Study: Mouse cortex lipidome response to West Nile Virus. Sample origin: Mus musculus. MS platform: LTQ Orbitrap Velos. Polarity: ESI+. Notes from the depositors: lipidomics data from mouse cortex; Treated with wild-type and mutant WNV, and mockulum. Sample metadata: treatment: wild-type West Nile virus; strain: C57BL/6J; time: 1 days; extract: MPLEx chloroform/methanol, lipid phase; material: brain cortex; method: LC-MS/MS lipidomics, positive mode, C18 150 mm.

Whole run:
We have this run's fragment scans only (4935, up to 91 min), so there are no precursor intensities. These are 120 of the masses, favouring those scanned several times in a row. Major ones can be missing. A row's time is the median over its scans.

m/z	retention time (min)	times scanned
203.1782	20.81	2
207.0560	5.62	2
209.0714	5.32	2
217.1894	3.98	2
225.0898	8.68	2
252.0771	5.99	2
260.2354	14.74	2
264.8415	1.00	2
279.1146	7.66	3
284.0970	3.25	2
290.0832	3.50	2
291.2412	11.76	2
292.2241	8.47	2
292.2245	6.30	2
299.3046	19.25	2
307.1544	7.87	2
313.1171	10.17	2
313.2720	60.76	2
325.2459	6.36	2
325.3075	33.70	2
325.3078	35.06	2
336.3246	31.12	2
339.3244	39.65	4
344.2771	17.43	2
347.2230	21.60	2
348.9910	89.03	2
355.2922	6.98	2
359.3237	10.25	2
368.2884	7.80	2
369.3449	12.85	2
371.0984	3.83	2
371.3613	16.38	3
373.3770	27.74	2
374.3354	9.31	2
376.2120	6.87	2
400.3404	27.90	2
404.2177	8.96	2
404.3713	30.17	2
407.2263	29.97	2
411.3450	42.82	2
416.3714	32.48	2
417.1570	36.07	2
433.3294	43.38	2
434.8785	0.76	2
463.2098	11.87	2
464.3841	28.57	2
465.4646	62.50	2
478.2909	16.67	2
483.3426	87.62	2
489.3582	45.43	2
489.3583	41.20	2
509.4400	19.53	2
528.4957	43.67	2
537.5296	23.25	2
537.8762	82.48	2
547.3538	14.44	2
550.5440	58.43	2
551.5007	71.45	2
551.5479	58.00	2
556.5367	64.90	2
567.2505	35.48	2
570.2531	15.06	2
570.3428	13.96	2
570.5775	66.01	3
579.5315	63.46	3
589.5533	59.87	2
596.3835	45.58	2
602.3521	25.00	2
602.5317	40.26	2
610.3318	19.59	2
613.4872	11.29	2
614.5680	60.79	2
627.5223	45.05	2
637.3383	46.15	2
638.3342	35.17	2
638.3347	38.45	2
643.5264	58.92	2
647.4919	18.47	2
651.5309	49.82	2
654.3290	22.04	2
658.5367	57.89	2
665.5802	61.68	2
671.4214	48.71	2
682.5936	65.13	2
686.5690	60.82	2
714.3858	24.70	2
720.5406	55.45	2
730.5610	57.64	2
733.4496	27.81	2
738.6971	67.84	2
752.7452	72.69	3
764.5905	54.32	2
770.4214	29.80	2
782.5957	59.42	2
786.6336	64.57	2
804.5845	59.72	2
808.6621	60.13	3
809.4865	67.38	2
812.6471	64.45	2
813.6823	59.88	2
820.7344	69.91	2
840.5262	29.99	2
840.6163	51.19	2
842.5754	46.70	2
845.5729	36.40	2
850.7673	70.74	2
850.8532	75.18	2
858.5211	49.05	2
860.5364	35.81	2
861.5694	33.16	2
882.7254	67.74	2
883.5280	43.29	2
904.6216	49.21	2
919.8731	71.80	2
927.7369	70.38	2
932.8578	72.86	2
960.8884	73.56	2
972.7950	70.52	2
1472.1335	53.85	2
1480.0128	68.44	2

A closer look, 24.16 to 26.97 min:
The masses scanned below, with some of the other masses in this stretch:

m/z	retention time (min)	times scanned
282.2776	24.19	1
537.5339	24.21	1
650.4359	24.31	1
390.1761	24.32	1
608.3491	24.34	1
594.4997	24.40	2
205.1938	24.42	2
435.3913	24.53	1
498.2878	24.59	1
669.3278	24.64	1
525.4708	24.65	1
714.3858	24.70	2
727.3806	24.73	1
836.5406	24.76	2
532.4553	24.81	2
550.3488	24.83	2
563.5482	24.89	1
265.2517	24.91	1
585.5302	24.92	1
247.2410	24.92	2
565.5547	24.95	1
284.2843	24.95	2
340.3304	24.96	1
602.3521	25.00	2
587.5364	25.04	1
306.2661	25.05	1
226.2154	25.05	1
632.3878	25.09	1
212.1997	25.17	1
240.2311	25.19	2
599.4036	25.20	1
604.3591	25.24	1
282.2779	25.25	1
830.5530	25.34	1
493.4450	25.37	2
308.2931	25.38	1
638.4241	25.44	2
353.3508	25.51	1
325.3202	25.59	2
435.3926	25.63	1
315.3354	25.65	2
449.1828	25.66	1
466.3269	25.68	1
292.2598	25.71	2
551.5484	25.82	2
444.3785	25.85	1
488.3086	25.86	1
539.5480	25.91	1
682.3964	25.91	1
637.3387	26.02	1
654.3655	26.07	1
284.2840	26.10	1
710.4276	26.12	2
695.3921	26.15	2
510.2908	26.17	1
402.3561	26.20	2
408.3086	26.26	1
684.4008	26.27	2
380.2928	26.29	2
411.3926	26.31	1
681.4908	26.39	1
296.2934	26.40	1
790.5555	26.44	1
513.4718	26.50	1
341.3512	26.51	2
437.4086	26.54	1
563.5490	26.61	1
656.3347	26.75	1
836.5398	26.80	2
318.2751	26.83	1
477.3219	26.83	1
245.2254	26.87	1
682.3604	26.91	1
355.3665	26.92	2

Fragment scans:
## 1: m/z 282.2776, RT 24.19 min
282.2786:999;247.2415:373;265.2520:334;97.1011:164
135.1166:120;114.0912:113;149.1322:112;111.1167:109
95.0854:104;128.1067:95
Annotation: A weak lead: FA 18:1 amide, C18H35NO, [M+H]+. (p = 0.53).
Annotated peaks: m/z 95.0854 C7H11+ (C11H25NO lost); m/z 97.1011 C7H13+ (C11H23NO lost); m/z 111.1167 C8H15+ (C10H21NO lost); m/z 114.0912 C6H12NO+ (C12H24 lost); m/z 128.1067 C7H14NO+ (C11H22 lost); m/z 135.1166 C10H15+; m/z 149.1322 C11H17+; m/z 247.2415 C18H31+ (H2O + NH3 lost); m/z 265.2520 C18H33O+ (NH3 lost); m/z 282.2786 C18H36NO+ precursor

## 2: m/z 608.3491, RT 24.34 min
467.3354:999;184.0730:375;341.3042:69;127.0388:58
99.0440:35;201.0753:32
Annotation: Best ion formula, uncertain: C29H55NO10P+. (p = 0.53).
Annotated peaks: m/z 127.0388 C6H7O3+; m/z 184.0730 C5H15NO4P+; m/z 341.3042 C21H41O3+; m/z 467.3354 C27H47O6+ (C2H8NO4P lost)

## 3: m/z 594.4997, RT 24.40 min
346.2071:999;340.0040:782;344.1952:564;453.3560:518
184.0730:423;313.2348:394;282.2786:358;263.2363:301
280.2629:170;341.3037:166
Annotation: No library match. No formula scored well.

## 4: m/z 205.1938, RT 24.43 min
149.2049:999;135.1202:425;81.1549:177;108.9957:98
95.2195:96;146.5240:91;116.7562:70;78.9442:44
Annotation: Best ion formula, uncertain: C15H25+. Much of the strong signal is not assigned to this ion.

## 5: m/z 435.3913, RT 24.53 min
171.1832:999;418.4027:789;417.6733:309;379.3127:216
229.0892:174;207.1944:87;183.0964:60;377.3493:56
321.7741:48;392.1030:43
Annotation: Best ion formula, uncertain: C27H51N2O2+. This scan alone may not settle the call. Much of the strong signal is not assigned to this ion.

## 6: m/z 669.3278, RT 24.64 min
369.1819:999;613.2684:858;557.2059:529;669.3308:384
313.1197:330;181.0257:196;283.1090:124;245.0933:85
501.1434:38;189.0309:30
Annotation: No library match. Ranked ion formulas (unconfirmed): C41H46N2NaO5+, score 0.13. Neutral losses: C4H8 to 613.2684.

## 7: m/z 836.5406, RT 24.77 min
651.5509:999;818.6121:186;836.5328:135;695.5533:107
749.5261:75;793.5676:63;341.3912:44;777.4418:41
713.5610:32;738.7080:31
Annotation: Likely the lipid PS 40:6 (C46H78NO10P, [M+H]+). This scan alone may not settle the call. (p = 0.87).
Annotated peaks: m/z 695.5533 C45H76O3P+ (CH3NO7 lost); m/z 836.5328 C46H79NO10P+ precursor

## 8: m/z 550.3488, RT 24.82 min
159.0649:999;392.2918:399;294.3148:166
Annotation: [M+H]+ of C27H52NO8P; a weak lead is CCCCCCCCCCCCC=COCC(COP(=O)(O)OCCNC(=O)CCCCC)OC(C)=O or something close to it. (p = 0.51). Likely class: Glycerophospholipids.
Annotated peaks: m/z 159.0649 C7H11O4+; m/z 294.3148 C20H40N+; m/z 392.2918 C20H43NO4P+ (C7H10O4 lost)

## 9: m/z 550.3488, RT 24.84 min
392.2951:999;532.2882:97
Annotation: Best ion formula, uncertain: C27H53NO8P+. This scan alone may not settle the call.

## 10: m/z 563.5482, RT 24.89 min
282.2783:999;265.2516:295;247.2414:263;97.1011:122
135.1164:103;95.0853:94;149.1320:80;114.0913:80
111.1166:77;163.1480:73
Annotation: The ion is C36H71N2O2+. (p = 1.00). Likely class: Fatty Acyls.
Annotated peaks: m/z 95.0853 C7H11+; m/z 97.1011 C7H13+; m/z 111.1166 C8H15+; m/z 114.0913 C6H12NO+; m/z 135.1164 C10H15+; m/z 149.1320 C11H17+; m/z 163.1480 C12H19+; m/z 247.2414 C18H31+; m/z 265.2516 C18H33O+; m/z 282.2783 C18H36NO+

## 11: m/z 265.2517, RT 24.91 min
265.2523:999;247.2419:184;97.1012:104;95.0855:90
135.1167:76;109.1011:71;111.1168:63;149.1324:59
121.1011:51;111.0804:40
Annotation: The ion is C18H33O+. (p = 1.00). Likely class: Fatty Acyls.
Annotated peaks: m/z 95.0855 C7H11+ (C11H22O lost); m/z 97.1012 C7H13+ (C11H20O lost); m/z 109.1011 C8H13+ (C10H20O lost); m/z 111.0804 C7H11O+ (C11H22 lost); m/z 111.1168 C8H15+ (C10H18O lost); m/z 121.1011 C9H13+ (C9H20O lost); m/z 135.1167 C10H15+ (C8H18O lost); m/z 149.1324 C11H17+ (C7H16O lost); m/z 247.2419 C18H31+ (H2O lost); m/z 265.2523 C18H33O+ precursor

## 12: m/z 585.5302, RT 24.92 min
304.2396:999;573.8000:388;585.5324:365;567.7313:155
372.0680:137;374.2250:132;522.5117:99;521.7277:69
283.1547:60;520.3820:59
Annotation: The ion is C36H70N2NaO2+. Another ion of the same compound would help confirm this. (p = 0.98).
Annotated peaks: m/z 304.2396 C20H32O2+•; m/z 585.5324 C36H70N2NaO2+ precursor

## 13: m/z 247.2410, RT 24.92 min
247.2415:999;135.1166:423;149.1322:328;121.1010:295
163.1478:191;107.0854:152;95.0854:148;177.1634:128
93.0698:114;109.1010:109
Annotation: The ion is C18H31+. (p = 1.00).
Annotated peaks: m/z 93.0698 C7H9+ (C11H22 lost); m/z 95.0854 C7H11+ (C11H20 lost); m/z 107.0854 C8H11+ (C10H20 lost); m/z 109.1010 C8H13+ (C10H18 lost); m/z 121.1010 C9H13+ (C9H18 lost); m/z 135.1166 C10H15+ (C8H16 lost); m/z 149.1322 C11H17+ (C7H14 lost); m/z 163.1478 C12H19+ (C6H12 lost); m/z 177.1634 C13H21+ (C5H10 lost); m/z 247.2415 C18H31+ precursor

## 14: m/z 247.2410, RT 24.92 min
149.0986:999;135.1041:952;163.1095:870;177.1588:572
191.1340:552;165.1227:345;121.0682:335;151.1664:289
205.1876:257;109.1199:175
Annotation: The ion is C18H31+. This scan alone may not settle the call. Much of the strong signal is not assigned to this ion.

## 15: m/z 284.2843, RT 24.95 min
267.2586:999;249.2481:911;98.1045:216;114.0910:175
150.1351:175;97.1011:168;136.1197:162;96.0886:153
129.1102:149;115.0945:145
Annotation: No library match. No formula scored well. Neutral losses: NH3 to 267.2586, H2O + NH3 to 249.2481.

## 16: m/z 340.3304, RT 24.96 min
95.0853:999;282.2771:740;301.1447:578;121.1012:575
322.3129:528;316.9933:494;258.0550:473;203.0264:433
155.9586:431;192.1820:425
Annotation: Best ion formula, uncertain: C20H42N3O+. This scan alone may not settle the call.

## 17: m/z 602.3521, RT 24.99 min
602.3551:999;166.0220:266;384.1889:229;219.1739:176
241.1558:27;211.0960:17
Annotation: [M+Na]+ of C34H49N3O5, probably Cn1c(=O)n(Cc2cc(C(C)(C)C)c(O)c(C(C)(C)C)c2)c(=O)n(Cc2cc(C(C)(C)C)c(O)c(C(C)(C)C)c2)c1=O. (p = 0.77). Likely class: Benzene and substituted derivatives.
Annotated peaks: m/z 166.0220 C4H5N3NaO3+; m/z 211.0960 C11H15O4+; m/z 219.1739 C15H23O+; m/z 241.1558 C15H22NaO+; m/z 384.1889 C19H27N3NaO4+; m/z 602.3551 C34H49N3NaO5+ precursor
Chance of each structure for C34H49N3O5 [M+Na]+: 77% Cn1c(=O)n(Cc2cc(C(C)(C)C)c(O)c(C(C)(C)C)c2)c(=O)n(Cc2cc(C(C)(C)C)c(O)c(C(C)(C)C)c2)c1=O; 23% something else

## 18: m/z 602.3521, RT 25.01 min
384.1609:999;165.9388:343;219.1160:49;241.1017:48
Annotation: The ion is C34H49N3NaO5+. This scan alone may not settle the call.

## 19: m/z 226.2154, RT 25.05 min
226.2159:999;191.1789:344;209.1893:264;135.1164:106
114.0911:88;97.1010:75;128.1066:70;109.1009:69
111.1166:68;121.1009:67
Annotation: The ion is C14H28NO+. (p = 0.92). Likely class: Fatty Acyls.
Annotated peaks: m/z 97.1010 C7H13+ (C7H15NO lost); m/z 109.1009 C8H13+ (C6H15NO lost); m/z 111.1166 C8H15+ (C6H13NO lost); m/z 114.0911 C6H12NO+ (C8H16 lost); m/z 121.1009 C9H13+; m/z 128.1066 C7H14NO+ (C7H14 lost); m/z 191.1789 C14H23+ (H2O + NH3 lost); m/z 209.1893 C14H25O+ (NH3 lost); m/z 226.2159 C14H28NO+ precursor

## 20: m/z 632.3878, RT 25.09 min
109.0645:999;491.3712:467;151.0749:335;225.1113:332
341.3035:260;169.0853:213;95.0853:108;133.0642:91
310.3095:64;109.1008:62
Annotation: The ion is C32H59NO9P+. (p = 0.92). Likely class: Glycerophospholipids.
Annotated peaks: m/z 95.0853 C7H11+; m/z 109.0645 C7H9O+; m/z 109.1008 C8H13+; m/z 133.0642 C9H9O+; m/z 151.0749 C9H11O2+; m/z 169.0853 C9H13O3+; m/z 225.1113 C12H17O4+; m/z 310.3095 C20H40NO+; m/z 341.3035 C21H41O3+; m/z 491.3712 C30H51O5+ (C2H8NO4P lost)

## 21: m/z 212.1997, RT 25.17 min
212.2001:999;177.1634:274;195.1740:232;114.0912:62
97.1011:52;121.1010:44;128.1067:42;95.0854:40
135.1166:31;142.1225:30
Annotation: The ion is C13H26NO+. (p = 0.99).
Annotated peaks: m/z 95.0854 C7H11+ (C6H15NO lost); m/z 97.1011 C7H13+ (C6H13NO lost); m/z 114.0912 C6H12NO+ (C7H14 lost); m/z 128.1067 C7H14NO+ (C6H12 lost); m/z 135.1166 C10H15+; m/z 142.1225 C8H16NO+ (C5H10 lost); m/z 177.1634 C13H21+ (H2O + NH3 lost); m/z 195.1740 C13H23O+ (NH3 lost); m/z 212.2001 C13H26NO+ precursor

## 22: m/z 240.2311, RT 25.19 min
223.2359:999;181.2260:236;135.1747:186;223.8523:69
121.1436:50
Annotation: Best ion formula, uncertain: C15H30NO+. Much of the strong signal is not assigned to this ion.

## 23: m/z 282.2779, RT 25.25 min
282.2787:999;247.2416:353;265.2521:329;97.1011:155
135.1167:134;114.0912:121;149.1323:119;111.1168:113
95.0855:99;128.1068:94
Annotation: A weak lead: FA 18:1 amide, C18H35NO, [M+H]+. (p = 0.50).
Annotated peaks: m/z 95.0855 C7H11+ (C11H25NO lost); m/z 97.1011 C7H13+ (C11H23NO lost); m/z 111.1168 C8H15+ (C10H21NO lost); m/z 114.0912 C6H12NO+ (C12H24 lost); m/z 128.1068 C7H14NO+ (C11H22 lost); m/z 135.1167 C10H15+; m/z 149.1323 C11H17+; m/z 247.2416 C18H31+ (H2O + NH3 lost); m/z 265.2521 C18H33O+ (NH3 lost); m/z 282.2787 C18H36NO+ precursor

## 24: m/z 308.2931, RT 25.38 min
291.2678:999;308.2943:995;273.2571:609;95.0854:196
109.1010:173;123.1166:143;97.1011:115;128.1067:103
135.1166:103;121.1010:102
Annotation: Likely the lipid FA 20:2 amide (C20H37NO, [M+H]+). (p = 0.88).
Annotated peaks: m/z 95.0854 C7H11+; m/z 97.1011 C7H13+; m/z 109.1010 C8H13+ (C12H25NO lost); m/z 121.1010 C9H13+ (C11H25NO lost); m/z 123.1166 C9H15+ (C11H23NO lost); m/z 128.1067 C7H14NO+ (C13H24 lost); m/z 135.1166 C10H15+ (C10H23NO lost); m/z 273.2571 C20H33+ (H2O + NH3 lost); m/z 291.2678 C20H35O+ (NH3 lost); m/z 308.2943 C20H38NO+ precursor

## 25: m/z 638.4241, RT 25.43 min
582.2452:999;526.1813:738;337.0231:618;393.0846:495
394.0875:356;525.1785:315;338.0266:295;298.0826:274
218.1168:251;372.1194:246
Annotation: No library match. No formula scored well.

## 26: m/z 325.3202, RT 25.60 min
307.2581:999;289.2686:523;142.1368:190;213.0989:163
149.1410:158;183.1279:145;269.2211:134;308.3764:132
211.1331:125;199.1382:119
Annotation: The ion is C20H41N2O+. This scan alone may not settle the call. Much of the strong signal is not assigned to this ion.

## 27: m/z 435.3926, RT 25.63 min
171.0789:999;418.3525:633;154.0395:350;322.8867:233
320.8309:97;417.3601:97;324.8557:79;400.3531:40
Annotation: The ion is C27H51N2O2+. This scan alone may not settle the call.

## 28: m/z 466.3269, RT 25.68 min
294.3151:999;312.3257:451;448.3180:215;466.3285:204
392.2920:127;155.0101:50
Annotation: C23H49NO6P+; most likely C23H48NO6P as [M+H]+. No structure assigned. (p = 0.98). Likely class: Glycerophospholipids.
Annotated peaks: m/z 155.0101 C3H8O5P+; m/z 294.3151 C20H40N+ (C3H9O6P lost); m/z 312.3257 C20H42NO+ (C3H7O5P lost); m/z 392.2920 C20H43NO4P+ (C3H6O2 lost); m/z 448.3180 C23H47NO5P+ (H2O lost); m/z 466.3285 C23H49NO6P+ precursor

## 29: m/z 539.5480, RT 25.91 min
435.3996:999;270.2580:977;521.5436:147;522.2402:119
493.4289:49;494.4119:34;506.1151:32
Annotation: Best ion formula, uncertain: C34H71N2O2+. This scan alone may not settle the call.

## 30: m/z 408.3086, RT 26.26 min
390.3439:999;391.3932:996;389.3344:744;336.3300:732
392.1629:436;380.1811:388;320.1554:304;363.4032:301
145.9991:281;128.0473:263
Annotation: Best ion formula, uncertain: C24H42NO4+. This scan alone may not settle the call.

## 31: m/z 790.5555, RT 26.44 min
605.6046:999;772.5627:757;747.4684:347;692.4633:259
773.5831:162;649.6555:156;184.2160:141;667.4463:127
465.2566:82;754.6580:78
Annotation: Best ion formula, uncertain: C42H81NO10P+. This scan alone may not settle the call.

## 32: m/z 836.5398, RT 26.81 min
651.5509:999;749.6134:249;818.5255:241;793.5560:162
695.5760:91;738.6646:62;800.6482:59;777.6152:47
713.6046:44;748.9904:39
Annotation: A weak lead: PS 40:6, C46H78NO10P, [M+H]+. This scan alone may not settle the call. (p = 0.66)

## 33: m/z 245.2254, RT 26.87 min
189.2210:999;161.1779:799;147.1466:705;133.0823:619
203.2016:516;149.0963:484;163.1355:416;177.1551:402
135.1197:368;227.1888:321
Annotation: The ion is C18H29+. This scan alone may not settle the call. Much of the strong signal is not assigned to this ion.

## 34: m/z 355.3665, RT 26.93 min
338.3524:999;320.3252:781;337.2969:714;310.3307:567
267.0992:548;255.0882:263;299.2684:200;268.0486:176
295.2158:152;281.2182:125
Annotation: Reads as siloxane background ion. This scan alone may not settle the call. (p = 0.93)

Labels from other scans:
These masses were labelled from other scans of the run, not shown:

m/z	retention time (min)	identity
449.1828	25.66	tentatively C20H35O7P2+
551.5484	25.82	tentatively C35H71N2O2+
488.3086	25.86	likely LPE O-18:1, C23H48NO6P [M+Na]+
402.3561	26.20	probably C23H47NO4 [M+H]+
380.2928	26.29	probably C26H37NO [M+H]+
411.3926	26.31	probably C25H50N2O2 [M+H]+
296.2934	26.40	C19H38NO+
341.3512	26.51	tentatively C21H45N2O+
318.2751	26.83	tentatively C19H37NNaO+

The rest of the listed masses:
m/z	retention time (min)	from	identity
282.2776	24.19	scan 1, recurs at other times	tentatively FA 18:1 amide, C18H35NO [M+H]+, usually a lab contaminant (perhaps background, or a peak's tail)
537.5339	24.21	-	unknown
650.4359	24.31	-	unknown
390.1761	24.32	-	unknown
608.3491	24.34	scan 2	tentatively C29H55NO10P+
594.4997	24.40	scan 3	unknown
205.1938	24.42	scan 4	tentatively C15H25+ (the spectrum may be mixed)
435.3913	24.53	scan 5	tentatively C27H51N2O2+ (the spectrum may be mixed)
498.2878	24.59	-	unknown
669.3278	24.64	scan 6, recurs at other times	unknown (perhaps background, or a peak's tail)
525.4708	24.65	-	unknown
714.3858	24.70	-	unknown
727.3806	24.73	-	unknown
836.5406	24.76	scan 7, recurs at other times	likely PS 40:6, C46H78NO10P [M+H]+ (perhaps background, or a peak's tail)
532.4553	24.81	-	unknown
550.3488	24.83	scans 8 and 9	tentatively CCCCCCCCCCCCC=COCC(COP(=O)(O)OCCNC(=O)CCCCC)OC(C)=O or an isomer, C27H52NO8P [M+H]+
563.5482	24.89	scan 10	C36H71N2O2+
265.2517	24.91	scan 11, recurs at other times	C18H33O+ (perhaps background, or a peak's tail)
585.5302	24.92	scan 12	probably C36H70N2NaO2+
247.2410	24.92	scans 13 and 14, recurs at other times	C18H31+ (perhaps background, or a peak's tail)
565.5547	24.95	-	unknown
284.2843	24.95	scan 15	unknown
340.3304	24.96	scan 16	tentatively C20H42N3O+
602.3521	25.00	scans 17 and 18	likely Cn1c(=O)n(Cc2cc(C(C)(C)C)c(O)c(C(C)(C)C)c2)c(=O)n(Cc2cc(C(C)(C)C)c(O)c(C(C)(C)C)c2)c1=O, C34H49N3O5 [M+Na]+, usually a lab contaminant
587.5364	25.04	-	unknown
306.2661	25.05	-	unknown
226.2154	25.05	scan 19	C14H28NO+
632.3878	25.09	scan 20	C32H59NO9P+
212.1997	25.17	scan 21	C13H26NO+
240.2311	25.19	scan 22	tentatively C15H30NO+ (the spectrum may be mixed)
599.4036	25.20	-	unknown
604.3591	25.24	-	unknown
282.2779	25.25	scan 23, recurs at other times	tentatively FA 18:1 amide, C18H35NO [M+H]+, usually a lab contaminant (perhaps background, or a peak's tail)
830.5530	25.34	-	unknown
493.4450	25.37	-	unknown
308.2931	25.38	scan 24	likely FA 20:2 amide, C20H37NO [M+H]+
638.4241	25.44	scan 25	unknown
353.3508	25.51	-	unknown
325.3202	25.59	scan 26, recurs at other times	probably C20H41N2O+ (the spectrum may be mixed) (perhaps background, or a peak's tail)
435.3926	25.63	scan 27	probably C27H51N2O2+
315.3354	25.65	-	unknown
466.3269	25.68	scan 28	probably C23H48NO6P [M+H]+
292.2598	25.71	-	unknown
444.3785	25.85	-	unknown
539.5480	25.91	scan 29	tentatively C34H71N2O2+
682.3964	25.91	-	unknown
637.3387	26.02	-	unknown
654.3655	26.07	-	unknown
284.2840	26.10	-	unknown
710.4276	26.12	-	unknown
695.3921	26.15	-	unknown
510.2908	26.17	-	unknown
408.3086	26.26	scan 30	tentatively C24H42NO4+
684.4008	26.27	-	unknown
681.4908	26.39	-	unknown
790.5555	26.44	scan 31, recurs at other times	tentatively C42H81NO10P+ (perhaps background, or a peak's tail)
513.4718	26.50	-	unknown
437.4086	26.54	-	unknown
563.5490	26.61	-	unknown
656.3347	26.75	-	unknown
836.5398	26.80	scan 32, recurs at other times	tentatively PS 40:6, C46H78NO10P [M+H]+ (perhaps background, or a peak's tail)
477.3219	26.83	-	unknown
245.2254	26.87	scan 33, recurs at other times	probably C18H29+ (the spectrum may be mixed) (perhaps background, or a peak's tail)
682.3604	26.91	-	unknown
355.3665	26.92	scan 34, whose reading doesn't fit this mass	unknown